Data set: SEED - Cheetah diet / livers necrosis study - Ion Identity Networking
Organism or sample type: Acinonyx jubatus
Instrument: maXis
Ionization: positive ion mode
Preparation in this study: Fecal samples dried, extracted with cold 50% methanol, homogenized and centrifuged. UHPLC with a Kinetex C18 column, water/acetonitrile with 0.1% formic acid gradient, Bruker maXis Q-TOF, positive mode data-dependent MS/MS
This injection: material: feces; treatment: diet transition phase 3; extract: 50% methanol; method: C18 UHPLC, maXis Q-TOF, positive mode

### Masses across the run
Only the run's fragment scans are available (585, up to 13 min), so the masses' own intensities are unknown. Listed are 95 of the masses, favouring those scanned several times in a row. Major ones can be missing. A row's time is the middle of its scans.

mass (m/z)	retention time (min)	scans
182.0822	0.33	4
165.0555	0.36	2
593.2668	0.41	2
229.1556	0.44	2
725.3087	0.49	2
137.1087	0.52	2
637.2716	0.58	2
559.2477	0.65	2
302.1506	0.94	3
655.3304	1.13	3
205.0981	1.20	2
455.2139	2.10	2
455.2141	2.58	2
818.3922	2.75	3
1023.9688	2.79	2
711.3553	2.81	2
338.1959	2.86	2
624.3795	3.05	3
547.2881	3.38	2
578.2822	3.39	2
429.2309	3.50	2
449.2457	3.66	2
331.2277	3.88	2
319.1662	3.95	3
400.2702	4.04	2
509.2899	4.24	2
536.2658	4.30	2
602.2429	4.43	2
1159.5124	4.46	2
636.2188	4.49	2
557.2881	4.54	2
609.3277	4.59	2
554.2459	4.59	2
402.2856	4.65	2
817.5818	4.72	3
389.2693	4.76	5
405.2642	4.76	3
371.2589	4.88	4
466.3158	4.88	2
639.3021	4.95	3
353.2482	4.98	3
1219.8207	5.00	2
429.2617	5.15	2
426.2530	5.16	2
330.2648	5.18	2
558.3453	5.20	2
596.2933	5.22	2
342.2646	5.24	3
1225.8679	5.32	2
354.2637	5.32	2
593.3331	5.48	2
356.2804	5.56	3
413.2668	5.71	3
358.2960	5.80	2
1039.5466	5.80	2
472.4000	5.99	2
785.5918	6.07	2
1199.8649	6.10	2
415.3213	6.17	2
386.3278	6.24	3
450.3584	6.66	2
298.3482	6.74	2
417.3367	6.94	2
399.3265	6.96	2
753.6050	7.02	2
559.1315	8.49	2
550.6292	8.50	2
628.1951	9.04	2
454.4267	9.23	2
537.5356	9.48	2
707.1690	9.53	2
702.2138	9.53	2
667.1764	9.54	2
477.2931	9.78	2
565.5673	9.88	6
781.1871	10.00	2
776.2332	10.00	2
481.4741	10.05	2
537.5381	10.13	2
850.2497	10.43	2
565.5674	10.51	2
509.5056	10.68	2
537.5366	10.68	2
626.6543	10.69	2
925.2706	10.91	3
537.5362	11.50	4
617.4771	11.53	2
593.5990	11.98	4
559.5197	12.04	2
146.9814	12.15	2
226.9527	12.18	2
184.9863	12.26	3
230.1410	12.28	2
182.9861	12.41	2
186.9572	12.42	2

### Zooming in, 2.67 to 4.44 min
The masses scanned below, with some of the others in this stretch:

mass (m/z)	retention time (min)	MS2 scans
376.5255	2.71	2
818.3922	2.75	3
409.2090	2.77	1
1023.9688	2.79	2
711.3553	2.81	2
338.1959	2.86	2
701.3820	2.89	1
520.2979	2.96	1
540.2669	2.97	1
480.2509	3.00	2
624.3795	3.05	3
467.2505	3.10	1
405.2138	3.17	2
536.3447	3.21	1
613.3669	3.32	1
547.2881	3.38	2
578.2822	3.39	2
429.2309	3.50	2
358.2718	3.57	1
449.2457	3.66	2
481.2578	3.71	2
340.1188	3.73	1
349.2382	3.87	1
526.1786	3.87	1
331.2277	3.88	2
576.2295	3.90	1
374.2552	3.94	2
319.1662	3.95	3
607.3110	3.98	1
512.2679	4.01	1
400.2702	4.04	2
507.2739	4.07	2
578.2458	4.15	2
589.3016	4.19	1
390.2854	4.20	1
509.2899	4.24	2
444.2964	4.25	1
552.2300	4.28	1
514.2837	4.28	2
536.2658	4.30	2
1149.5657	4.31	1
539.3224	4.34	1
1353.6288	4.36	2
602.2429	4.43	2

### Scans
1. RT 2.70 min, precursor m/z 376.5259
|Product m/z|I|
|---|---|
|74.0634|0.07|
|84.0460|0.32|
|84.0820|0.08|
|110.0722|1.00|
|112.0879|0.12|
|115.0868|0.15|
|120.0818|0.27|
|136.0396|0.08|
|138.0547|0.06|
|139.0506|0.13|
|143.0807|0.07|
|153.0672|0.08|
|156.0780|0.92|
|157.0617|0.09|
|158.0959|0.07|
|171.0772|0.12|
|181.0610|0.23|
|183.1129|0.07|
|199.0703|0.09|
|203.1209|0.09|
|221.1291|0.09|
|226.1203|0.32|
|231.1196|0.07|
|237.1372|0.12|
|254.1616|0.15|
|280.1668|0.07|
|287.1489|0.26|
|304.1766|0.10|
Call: Small ions: 171.0772 C7H11N2O3+, 157.0617 C6H9N2O3+, 139.0506 C6H7N2O2+, 120.0818 C8H10N+, 115.0868 C5H11N2O+, 84.0820 C5H10N+. Commonly read as 120.0818 (phenylalanine immonium), though other structures fit.

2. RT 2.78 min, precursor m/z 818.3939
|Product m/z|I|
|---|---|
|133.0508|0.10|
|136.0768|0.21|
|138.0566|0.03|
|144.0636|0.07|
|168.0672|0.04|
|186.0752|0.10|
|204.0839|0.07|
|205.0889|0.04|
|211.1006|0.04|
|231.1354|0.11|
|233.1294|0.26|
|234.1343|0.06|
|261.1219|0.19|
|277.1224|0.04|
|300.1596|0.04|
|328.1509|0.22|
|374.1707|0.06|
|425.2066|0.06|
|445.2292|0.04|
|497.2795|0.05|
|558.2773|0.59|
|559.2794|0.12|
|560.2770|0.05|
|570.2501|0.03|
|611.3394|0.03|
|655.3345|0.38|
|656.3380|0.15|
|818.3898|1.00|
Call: Small ions: 168.0672 C8H10NO3+, 138.0566 C7H8NO2+, 136.0768 C8H10NO+. Commonly read as 136.0768 (tyrosine immonium), though other structures fit.

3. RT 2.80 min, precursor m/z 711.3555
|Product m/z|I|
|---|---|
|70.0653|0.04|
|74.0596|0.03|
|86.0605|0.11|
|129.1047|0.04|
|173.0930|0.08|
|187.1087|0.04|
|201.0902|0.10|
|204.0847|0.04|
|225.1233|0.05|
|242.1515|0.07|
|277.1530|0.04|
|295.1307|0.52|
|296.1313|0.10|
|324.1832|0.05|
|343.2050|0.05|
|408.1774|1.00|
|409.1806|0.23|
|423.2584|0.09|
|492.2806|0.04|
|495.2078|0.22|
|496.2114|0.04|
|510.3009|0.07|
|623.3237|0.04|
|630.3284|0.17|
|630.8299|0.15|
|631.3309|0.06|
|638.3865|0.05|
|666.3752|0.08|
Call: Small ions: 173.0930 C7H13N2O3+, 86.0605 C4H8NO+.

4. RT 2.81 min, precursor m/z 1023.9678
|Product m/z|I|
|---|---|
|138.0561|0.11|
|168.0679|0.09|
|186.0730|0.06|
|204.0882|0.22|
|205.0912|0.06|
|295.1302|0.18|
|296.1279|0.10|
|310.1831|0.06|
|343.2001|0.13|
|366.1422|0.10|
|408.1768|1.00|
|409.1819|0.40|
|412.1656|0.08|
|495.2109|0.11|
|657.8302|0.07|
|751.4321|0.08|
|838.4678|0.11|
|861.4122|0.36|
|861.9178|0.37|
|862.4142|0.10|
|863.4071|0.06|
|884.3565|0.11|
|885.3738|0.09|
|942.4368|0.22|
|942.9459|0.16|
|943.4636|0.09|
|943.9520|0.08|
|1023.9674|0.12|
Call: Losses from the precursor: C6H10O5 to 861.9178. Small ions: 138.0561 C7H8NO2+.

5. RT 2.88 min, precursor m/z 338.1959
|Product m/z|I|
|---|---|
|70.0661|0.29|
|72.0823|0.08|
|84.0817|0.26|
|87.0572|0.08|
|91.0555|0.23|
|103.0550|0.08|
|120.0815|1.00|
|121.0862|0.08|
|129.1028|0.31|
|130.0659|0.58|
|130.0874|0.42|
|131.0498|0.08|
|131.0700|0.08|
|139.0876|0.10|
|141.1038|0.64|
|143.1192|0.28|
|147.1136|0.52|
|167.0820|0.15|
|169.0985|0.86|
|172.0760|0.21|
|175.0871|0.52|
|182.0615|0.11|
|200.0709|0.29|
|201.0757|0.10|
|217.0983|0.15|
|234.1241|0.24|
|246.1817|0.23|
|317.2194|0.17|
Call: Small ions: 147.1136 C6H15N2O2+, 143.1192 C7H15N2O+, 141.1038 C7H13N2O+, 139.0876 C7H11N2O+, 130.0874 C6H12NO2+, 130.0659 C9H8N+, 120.0815 C8H10N+, 103.0550 C8H7+, 91.0555 C7H7+, 84.0817 C5H10N+, 70.0661 C4H8N+. Commonly read as 130.0659 (indole methylene), 120.0815 (phenylalanine immonium), 91.0555 (benzyl or tropylium), though other structures fit.

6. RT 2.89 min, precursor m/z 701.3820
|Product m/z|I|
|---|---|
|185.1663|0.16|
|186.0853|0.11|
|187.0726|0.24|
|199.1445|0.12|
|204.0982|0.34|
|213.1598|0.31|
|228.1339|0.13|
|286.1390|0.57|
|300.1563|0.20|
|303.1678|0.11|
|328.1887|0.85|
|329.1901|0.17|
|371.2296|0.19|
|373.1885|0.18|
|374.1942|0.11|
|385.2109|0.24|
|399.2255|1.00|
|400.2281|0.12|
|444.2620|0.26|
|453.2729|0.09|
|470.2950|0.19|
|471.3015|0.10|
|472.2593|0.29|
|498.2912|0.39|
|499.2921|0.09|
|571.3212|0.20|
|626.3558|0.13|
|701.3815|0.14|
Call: Losses from the precursor: C2H5NO2 to 626.3558.

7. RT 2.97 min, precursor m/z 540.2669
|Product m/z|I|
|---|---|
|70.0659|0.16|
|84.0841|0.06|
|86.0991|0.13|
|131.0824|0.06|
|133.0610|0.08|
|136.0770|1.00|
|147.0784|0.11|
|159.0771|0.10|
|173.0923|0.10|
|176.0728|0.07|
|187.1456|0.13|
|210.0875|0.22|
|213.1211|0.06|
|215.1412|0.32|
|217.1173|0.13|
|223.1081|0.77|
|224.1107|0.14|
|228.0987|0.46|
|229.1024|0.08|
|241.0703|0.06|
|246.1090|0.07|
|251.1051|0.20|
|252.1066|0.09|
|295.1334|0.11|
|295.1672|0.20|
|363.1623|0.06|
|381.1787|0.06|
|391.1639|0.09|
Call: [M+H]+ of C24H37N5O9; a weak lead is CCC(C)C(NC(=O)C(C)NC(=O)C(Cc1ccc(O)cc1)NC(=O)C(N)CO)C(=O)NC(CO)C(=O)O or something close to it. Likely class: Polypeptides.
Assigned peaks: 391.1639 C18H23N4O6+; 381.1787 C17H25N4O6+; 295.1672 C15H23N2O4+; 251.1051 C12H15N2O4+; 246.1090 C9H16N3O5+; 228.0987 C9H14N3O4+; 223.1081 C11H15N2O3+; 215.1412 C10H19N2O3+; 213.1211 C5H17N4O5+; 210.0875 C9H12N3O3+; 187.1456 C9H19N2O2+; 176.0728 C10H10NO2+; 173.0923 C7H13N2O3+; 159.0771 C6H11N2O3+; 136.0770 C8H10NO+; 133.0610 C4H9N2O3+; 131.0824 C5H11N2O2+; 70.0659 C4H8N+

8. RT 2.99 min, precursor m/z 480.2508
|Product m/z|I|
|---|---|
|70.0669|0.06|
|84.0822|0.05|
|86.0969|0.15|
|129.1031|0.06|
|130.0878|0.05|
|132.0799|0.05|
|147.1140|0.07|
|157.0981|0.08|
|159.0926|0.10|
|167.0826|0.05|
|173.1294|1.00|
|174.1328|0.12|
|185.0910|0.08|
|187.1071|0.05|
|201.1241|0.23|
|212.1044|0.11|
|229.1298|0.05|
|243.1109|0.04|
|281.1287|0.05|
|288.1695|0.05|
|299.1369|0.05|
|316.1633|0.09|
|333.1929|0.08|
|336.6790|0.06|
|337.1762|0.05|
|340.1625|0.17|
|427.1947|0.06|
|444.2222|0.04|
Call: Small ions: 159.0926 C10H11N2+, 86.0969 C5H12N+, 84.0822 C5H10N+. Commonly read as 86.0969 (leucine or isoleucine immonium), though other structures fit.

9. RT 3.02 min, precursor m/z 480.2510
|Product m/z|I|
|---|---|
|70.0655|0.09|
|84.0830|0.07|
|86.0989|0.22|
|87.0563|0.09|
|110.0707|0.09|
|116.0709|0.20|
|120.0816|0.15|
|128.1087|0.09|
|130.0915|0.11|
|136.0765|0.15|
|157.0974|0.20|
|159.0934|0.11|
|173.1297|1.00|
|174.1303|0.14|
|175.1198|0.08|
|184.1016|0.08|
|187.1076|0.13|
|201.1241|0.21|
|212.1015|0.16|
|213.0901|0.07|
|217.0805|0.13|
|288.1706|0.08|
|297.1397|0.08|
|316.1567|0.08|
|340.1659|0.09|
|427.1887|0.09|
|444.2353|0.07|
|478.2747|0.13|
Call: Small ions: 128.1087 C7H14NO+, 120.0816 C8H10N+, 116.0709 C5H10NO2+, 87.0563 C3H7N2O+, 70.0655 C4H8N+. Commonly read as 120.0816 (phenylalanine immonium), though other structures fit.

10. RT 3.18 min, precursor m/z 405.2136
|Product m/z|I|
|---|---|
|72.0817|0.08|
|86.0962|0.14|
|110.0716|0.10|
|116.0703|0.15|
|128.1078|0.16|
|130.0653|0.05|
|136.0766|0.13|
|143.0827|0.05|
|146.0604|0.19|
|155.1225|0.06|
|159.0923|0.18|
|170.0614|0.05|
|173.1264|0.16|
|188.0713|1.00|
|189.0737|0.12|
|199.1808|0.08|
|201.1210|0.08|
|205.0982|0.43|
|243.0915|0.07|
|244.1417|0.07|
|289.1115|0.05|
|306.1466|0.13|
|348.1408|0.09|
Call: Likely CC(C)C(N)C(=O)NC(C(=O)NC(Cc1c[nH]c2ccccc12)C(=O)O)C(C)O or a close isomer (C20H28N4O5, [M+H]+). Likely class: Polypeptides.
Assigned peaks: 306.1466 C15H20N3O4+ loss of C5H9NO; 205.0982 C11H13N2O2+; 199.1808 C11H23N2O+; 188.0713 C11H10NO2+; 170.0614 C11H8NO+; 159.0923 C10H11N2+; 146.0604 C9H8NO+; 143.0827 C6H11N2O2+; 136.0766 C8H10NO+; 130.0653 C9H8N+; 128.1078 C7H14NO+; 110.0716 C5H8N3+; 86.0962 C5H12N+; 72.0817 C4H10N+

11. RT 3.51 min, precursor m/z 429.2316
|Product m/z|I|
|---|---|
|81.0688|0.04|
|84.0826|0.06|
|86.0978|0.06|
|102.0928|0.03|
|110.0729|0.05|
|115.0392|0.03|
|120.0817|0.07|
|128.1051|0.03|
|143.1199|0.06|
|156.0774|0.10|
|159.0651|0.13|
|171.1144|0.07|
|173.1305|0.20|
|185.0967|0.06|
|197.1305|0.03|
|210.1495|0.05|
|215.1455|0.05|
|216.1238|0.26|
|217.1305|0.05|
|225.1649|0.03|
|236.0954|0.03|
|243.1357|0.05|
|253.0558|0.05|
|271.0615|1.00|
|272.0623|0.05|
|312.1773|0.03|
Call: Small ions: 156.0774 C6H10N3O2+, 120.0817 C8H10N+, 86.0978 C5H12N+.

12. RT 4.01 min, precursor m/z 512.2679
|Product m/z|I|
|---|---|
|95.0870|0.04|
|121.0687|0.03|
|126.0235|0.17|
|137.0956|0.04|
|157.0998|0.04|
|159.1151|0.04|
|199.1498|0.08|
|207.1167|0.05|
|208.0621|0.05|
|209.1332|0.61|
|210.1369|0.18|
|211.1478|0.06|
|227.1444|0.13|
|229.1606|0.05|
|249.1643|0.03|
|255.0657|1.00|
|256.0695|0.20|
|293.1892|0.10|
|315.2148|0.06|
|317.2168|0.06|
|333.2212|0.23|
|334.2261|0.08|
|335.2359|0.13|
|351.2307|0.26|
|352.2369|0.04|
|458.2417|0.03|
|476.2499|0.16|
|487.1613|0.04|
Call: C26H42NO7S+; most likely C26H41NO7S as [M+H]+. No structure assigned. Likely class: Steroids and steroid derivatives.
Candidates for C26H41NO7S [M+H]+, with the chance of each: CC(CCC(=O)NCCS(=O)(=O)O)C1CCC2C3C(O)CC4=CC(=O)CCC4(C)C3CC(O)C12C (in silico), p=13%; not listed, p=87%
Assigned peaks: 476.2499 C26H38NO5S+ loss of 2 H2O; 333.2212 C24H29O+; 317.2168 C17H33O3S+; 315.2148 C21H31S+; 255.0657 C15H11O4+; 229.1606 C16H21O+; 227.1444 C16H19O+; 209.1332 C16H17+; 208.0621 C10H10NO4+; 207.1167 C16H15+; 199.1498 C15H19+; 126.0235 C2H8NO3S+

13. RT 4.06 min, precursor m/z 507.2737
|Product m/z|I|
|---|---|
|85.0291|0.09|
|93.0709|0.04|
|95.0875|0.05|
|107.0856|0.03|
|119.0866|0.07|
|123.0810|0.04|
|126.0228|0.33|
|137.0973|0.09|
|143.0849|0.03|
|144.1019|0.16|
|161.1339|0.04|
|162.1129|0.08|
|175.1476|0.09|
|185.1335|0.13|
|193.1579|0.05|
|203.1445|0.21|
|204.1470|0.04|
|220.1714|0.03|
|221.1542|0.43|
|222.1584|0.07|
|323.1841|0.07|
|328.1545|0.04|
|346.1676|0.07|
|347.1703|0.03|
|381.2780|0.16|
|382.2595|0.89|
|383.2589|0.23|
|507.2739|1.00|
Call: Ion formula probably C23H43N2O8S+.
Assigned peaks: 507.2739 precursor; 383.2589 C17H39N2O5S+; 382.2595 C21H36NO5+; 381.2780 C21H37N2O4+; 323.1841 C13H27N2O7+; 221.1542 C14H21O2+; 203.1445 C14H19O+; 185.1335 C14H17+; 162.1129 C7H16NO3+; 161.1339 C12H17+; 144.1019 C7H14NO2+; 137.0973 C9H13O+; 126.0228 C2H8NO3S+; 123.0810 C8H11O+; 119.0866 C9H11+; 93.0709 C7H9+; 85.0291 C4H5O2+

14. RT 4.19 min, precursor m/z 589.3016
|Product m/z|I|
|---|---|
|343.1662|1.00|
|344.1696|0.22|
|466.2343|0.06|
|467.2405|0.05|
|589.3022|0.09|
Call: [M+H]+ of C33H40N4O6; best candidate, uncertain: C=CC1=C(C)C(CC2=NC(=Cc3[nH]c(CC4NC(=O)C(C)=C4CC)c(C)c3CCC(=O)O)C(CCC(=O)O)=C2C)NC1=O. Likely class: Tetrapyrroles and derivatives.
Candidates for C33H40N4O6 [M+H]+, with the chance of each: C=CC1=C(C)C(CC2=NC(=Cc3[nH]c(CC4NC(=O)C(C)=C4CC)c(C)c3CCC(=O)O)C(CCC(=O)O)=C2C)NC1=O, p=55%; not listed, p=45%
Assigned peaks: 589.3022 precursor; 466.2343 C26H32N3O5+; 343.1662 C19H23N2O4+

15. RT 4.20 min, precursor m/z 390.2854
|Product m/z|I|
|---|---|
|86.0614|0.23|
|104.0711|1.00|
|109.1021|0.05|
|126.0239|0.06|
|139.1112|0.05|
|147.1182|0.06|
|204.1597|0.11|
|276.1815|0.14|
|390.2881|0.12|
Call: Candidate ion formulas, none certain: C20H40NO6+, score 0.80. If C20H40NO6+: fragments: 276.1815 C13H26NO5+, 204.1597 C10H22NO3+, 147.1182 C11H15+, 109.1021 C8H13+, 104.0711 C4H10NO2+, 86.0614 C4H8NO+.

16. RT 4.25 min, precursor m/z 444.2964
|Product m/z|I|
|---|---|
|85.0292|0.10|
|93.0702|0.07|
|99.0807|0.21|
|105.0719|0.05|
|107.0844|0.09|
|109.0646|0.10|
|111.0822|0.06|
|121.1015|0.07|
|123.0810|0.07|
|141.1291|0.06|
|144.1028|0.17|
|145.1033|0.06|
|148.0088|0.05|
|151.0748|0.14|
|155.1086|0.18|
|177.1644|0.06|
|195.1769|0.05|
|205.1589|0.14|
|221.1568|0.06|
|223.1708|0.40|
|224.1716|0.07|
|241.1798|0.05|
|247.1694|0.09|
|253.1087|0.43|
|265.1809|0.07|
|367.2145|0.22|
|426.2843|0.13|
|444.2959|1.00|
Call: Ion formula probably C23H42NO7+.
Assigned peaks: 444.2959 precursor; 367.2145 C20H31O6+; 265.1809 C16H25O3+; 241.1798 C14H25O3+; 223.1708 C14H23O2+; 205.1589 C14H21O+; 177.1644 C13H21+; 155.1086 C9H15O2+; 144.1028 C7H14NO2+; 141.1291 C9H17O+; 123.0810 C8H11O+; 121.1015 C9H13+; 109.0646 C7H9O+; 99.0807 C6H11O+; 93.0702 C7H9+; 85.0292 C4H5O2+

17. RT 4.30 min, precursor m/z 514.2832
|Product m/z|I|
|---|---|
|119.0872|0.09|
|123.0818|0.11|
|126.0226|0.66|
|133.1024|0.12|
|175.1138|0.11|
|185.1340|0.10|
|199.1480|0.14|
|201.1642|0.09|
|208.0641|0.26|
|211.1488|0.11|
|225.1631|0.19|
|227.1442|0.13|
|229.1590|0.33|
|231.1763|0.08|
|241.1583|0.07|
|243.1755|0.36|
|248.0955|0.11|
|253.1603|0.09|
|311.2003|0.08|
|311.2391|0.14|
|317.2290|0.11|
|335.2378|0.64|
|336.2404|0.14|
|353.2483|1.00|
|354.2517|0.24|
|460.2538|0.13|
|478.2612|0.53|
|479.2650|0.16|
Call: [M+H]+ of C26H43NO7S; best candidate, uncertain: 7-oxo-taurodeoxycholate, CC(CCC(=O)NCCS(=O)(=O)O)C1CCC2C3C(=O)CC4CC(O)CCC4(C)C3CC(O)C12C. Likely class: Steroids and steroid derivatives.
Candidates for C26H43NO7S [M+H]+, with the chance of each: 7-oxo-taurodeoxycholate, CC(CCC(=O)NCCS(=O)(=O)O)C1CCC2C3C(=O)CC4CC(O)CCC4(C)C3CC(O)C12C, p=63%; not listed, p=37%
Assigned peaks: 460.2538 C26H38NO4S+ loss of 3 H2O; 353.2483 C24H33O2+; 335.2378 C24H31O+; 317.2290 C24H29+; 311.2391 C22H31O+; 253.1603 C18H21O+; 248.0955 C10H18NO4S+; 243.1755 C17H23O+; 231.1763 C16H23O+; 229.1590 C16H21O+; 227.1442 C16H19O+; 211.1488 C16H19+; 208.0641 C7H14NO4S+; 201.1642 C15H21+; 185.1340 C14H17+; 175.1138 C12H15O+; 133.1024 C10H13+; 126.0226 C2H8NO3S+; 123.0818 C8H11O+; 119.0872 C9H11+

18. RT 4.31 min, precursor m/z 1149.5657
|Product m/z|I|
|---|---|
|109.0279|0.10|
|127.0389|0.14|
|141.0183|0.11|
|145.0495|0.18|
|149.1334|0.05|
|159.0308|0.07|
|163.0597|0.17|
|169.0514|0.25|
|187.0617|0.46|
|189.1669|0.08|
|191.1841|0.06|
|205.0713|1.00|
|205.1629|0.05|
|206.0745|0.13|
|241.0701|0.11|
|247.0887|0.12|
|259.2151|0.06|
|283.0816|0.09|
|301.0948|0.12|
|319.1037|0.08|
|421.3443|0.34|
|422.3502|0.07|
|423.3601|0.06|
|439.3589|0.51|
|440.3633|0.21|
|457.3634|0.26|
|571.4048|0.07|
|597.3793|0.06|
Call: [M+H]+ of C55H88O25; a weak lead is CC(=O)OC1C(OC2OC(C)C(O)C(O)C2O)C(C)(C)CC2C3=CCC4C5(C)CCC(OC6OC(C(=O)O)C(O)C(OC7OC(CO)C(O)C7O)C6OC6OC(CO)C(O)C(O)C6O)C(C)(C)C5CCC4(C)C3(C)CC(O)C21CO or something close to it.
Assigned peaks: 439.3589 C30H47O2+; 319.1037 C13H19O9+; 301.0948 C13H17O8+; 283.0816 C13H15O7+; 205.0713 C8H13O6+; 187.0617 C8H11O5+; 169.0514 C8H9O4+; 149.1334 C11H17+; 145.0495 C6H9O4+; 141.0183 C6H5O4+; 127.0389 C6H7O3+

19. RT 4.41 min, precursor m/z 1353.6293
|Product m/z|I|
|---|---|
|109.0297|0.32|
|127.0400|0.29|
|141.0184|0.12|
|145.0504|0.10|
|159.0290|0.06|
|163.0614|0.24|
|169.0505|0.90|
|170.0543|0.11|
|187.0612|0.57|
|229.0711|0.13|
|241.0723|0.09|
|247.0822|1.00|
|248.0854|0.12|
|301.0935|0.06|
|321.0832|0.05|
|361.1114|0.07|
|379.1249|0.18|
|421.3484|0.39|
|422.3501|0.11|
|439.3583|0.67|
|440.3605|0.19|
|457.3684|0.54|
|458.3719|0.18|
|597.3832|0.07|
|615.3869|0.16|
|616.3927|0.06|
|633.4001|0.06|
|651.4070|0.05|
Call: C63H101O31+; most likely C63H100O31 as [M+H]+. No structure assigned. Likely class: Organooxygen compounds.
Candidates for C63H100O31 [M+H]+, with the chance of each: CC(=O)OCC1OC(OC2C(O)COC(OC3C(O)C(C)(C)CC4C5=CCC6C7(C)CCC(OC8OC(C(=O)O)C(O)C(O)C8OC8OC(CO)C(O)C(O)C8OC8OC(CO)C(O)C(O)C8O)C(C)(CO)C7CCC6(C)C5(C)CCC43C)C2O)C(O)C(O)C1OC(C)=O (in silico), p=7%; CC(=O)OCC1OC(OC2C(O)COC(OC3C(O)C(C)(C)CC4C5=CCC6C7(C)CCC(OC8OC(C(=O)O)C(O)C(O)C8OC8OC(CO)C(O)C(O)C8OC8OC(CO)C(O)C(O)C8O)C(C)(CO)C7CCC6(C)C5(C)CCC43C)C2O)C(O)C(OC(C)=O)C1O (in silico), p=5%; not listed, p=88%
Assigned peaks: 457.3684 C30H49O3+; 439.3583 C30H47O2+; 421.3484 C30H45O+; 379.1249 C15H23O11+; 361.1114 C22H17O5+; 321.0832 C12H17O10+; 301.0935 C13H17O8+; 247.0822 C10H15O7+; 241.0723 C11H13O6+; 229.0711 C10H13O6+; 187.0612 C8H11O5+; 169.0505 C8H9O4+; 163.0614 C6H11O5+; 159.0290 C6H7O5+; 145.0504 C6H9O4+; 141.0184 C6H5O4+; 127.0400 C6H7O3+; 109.0297 C6H5O2+

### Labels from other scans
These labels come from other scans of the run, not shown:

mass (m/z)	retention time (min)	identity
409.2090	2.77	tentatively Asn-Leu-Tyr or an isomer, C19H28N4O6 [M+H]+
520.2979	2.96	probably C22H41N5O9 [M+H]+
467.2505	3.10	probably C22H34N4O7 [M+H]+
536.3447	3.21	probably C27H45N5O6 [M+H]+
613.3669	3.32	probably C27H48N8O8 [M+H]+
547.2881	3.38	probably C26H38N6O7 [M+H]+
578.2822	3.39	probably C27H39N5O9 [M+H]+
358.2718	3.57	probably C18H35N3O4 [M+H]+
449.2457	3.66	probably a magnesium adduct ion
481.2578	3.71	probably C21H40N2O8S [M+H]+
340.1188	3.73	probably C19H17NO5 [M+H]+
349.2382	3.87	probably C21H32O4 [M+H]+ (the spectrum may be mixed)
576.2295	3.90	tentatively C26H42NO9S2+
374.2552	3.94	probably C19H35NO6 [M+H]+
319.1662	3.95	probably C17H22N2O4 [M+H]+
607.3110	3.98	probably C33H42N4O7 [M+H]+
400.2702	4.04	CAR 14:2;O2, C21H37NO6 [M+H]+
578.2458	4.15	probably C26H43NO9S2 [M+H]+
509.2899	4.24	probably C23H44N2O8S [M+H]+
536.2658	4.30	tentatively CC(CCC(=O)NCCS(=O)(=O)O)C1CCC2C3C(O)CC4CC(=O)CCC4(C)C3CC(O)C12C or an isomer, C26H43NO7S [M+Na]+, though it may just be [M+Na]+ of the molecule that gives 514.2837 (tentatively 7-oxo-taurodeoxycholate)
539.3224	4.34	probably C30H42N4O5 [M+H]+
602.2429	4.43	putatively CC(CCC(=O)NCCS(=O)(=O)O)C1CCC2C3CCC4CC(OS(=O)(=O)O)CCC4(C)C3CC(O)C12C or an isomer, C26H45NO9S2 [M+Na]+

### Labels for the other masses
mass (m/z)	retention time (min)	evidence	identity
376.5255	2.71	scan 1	unknown
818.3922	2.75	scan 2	unknown
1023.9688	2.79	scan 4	unknown
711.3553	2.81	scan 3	unknown
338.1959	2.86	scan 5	unknown
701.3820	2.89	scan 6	unknown
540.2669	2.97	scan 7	tentatively CCC(C)C(NC(=O)C(C)NC(=O)C(Cc1ccc(O)cc1)NC(=O)C(N)CO)C(=O)NC(CO)C(=O)O or an isomer, C24H37N5O9 [M+H]+
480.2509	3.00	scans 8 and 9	unknown
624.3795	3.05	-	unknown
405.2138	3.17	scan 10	likely CC(C)C(N)C(=O)NC(C(=O)NC(Cc1c[nH]c2ccccc12)C(=O)O)C(C)O or an isomer, C20H28N4O5 [M+H]+
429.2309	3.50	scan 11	unknown
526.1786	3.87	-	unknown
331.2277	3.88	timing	probably [M+H-H2O]+ of the molecule that gives 349.2382 (C21H32O4)
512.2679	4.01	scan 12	probably C26H41NO7S [M+H]+
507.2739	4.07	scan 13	tentatively C23H43N2O8S+
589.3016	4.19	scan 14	tentatively C=CC1=C(C)C(CC2=NC(=Cc3[nH]c(CC4NC(=O)C(C)=C4CC)c(C)c3CCC(=O)O)C(CCC(=O)O)=C2C)NC1=O, C33H40N4O6 [M+H]+
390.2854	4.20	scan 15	unknown
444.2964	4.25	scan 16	tentatively C23H42NO7+
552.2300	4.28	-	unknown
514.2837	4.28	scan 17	tentatively 7-oxo-taurodeoxycholate, C26H43NO7S [M+H]+
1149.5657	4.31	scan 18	tentatively CC(=O)OC1C(OC2OC(C)C(O)C(O)C2O)C(C)(C)CC2C3=CCC4C5(C)CCC(OC6OC(C(=O)O)C(O)C(OC7OC(CO)C(O)C7O)C6OC6OC(CO)C(O)C(O)C6O)C(C)(C)C5CCC4(C)C3(C)CC(O)C21CO or an isomer, C55H88O25 [M+H]+
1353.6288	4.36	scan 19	probably C63H100O31 [M+H]+

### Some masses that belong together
- At 3.87 min, 2 masses probably come from one molecule, C21H32O4: 349.2382 [M+H]+ and 331.2277 [M+H-H2O]+.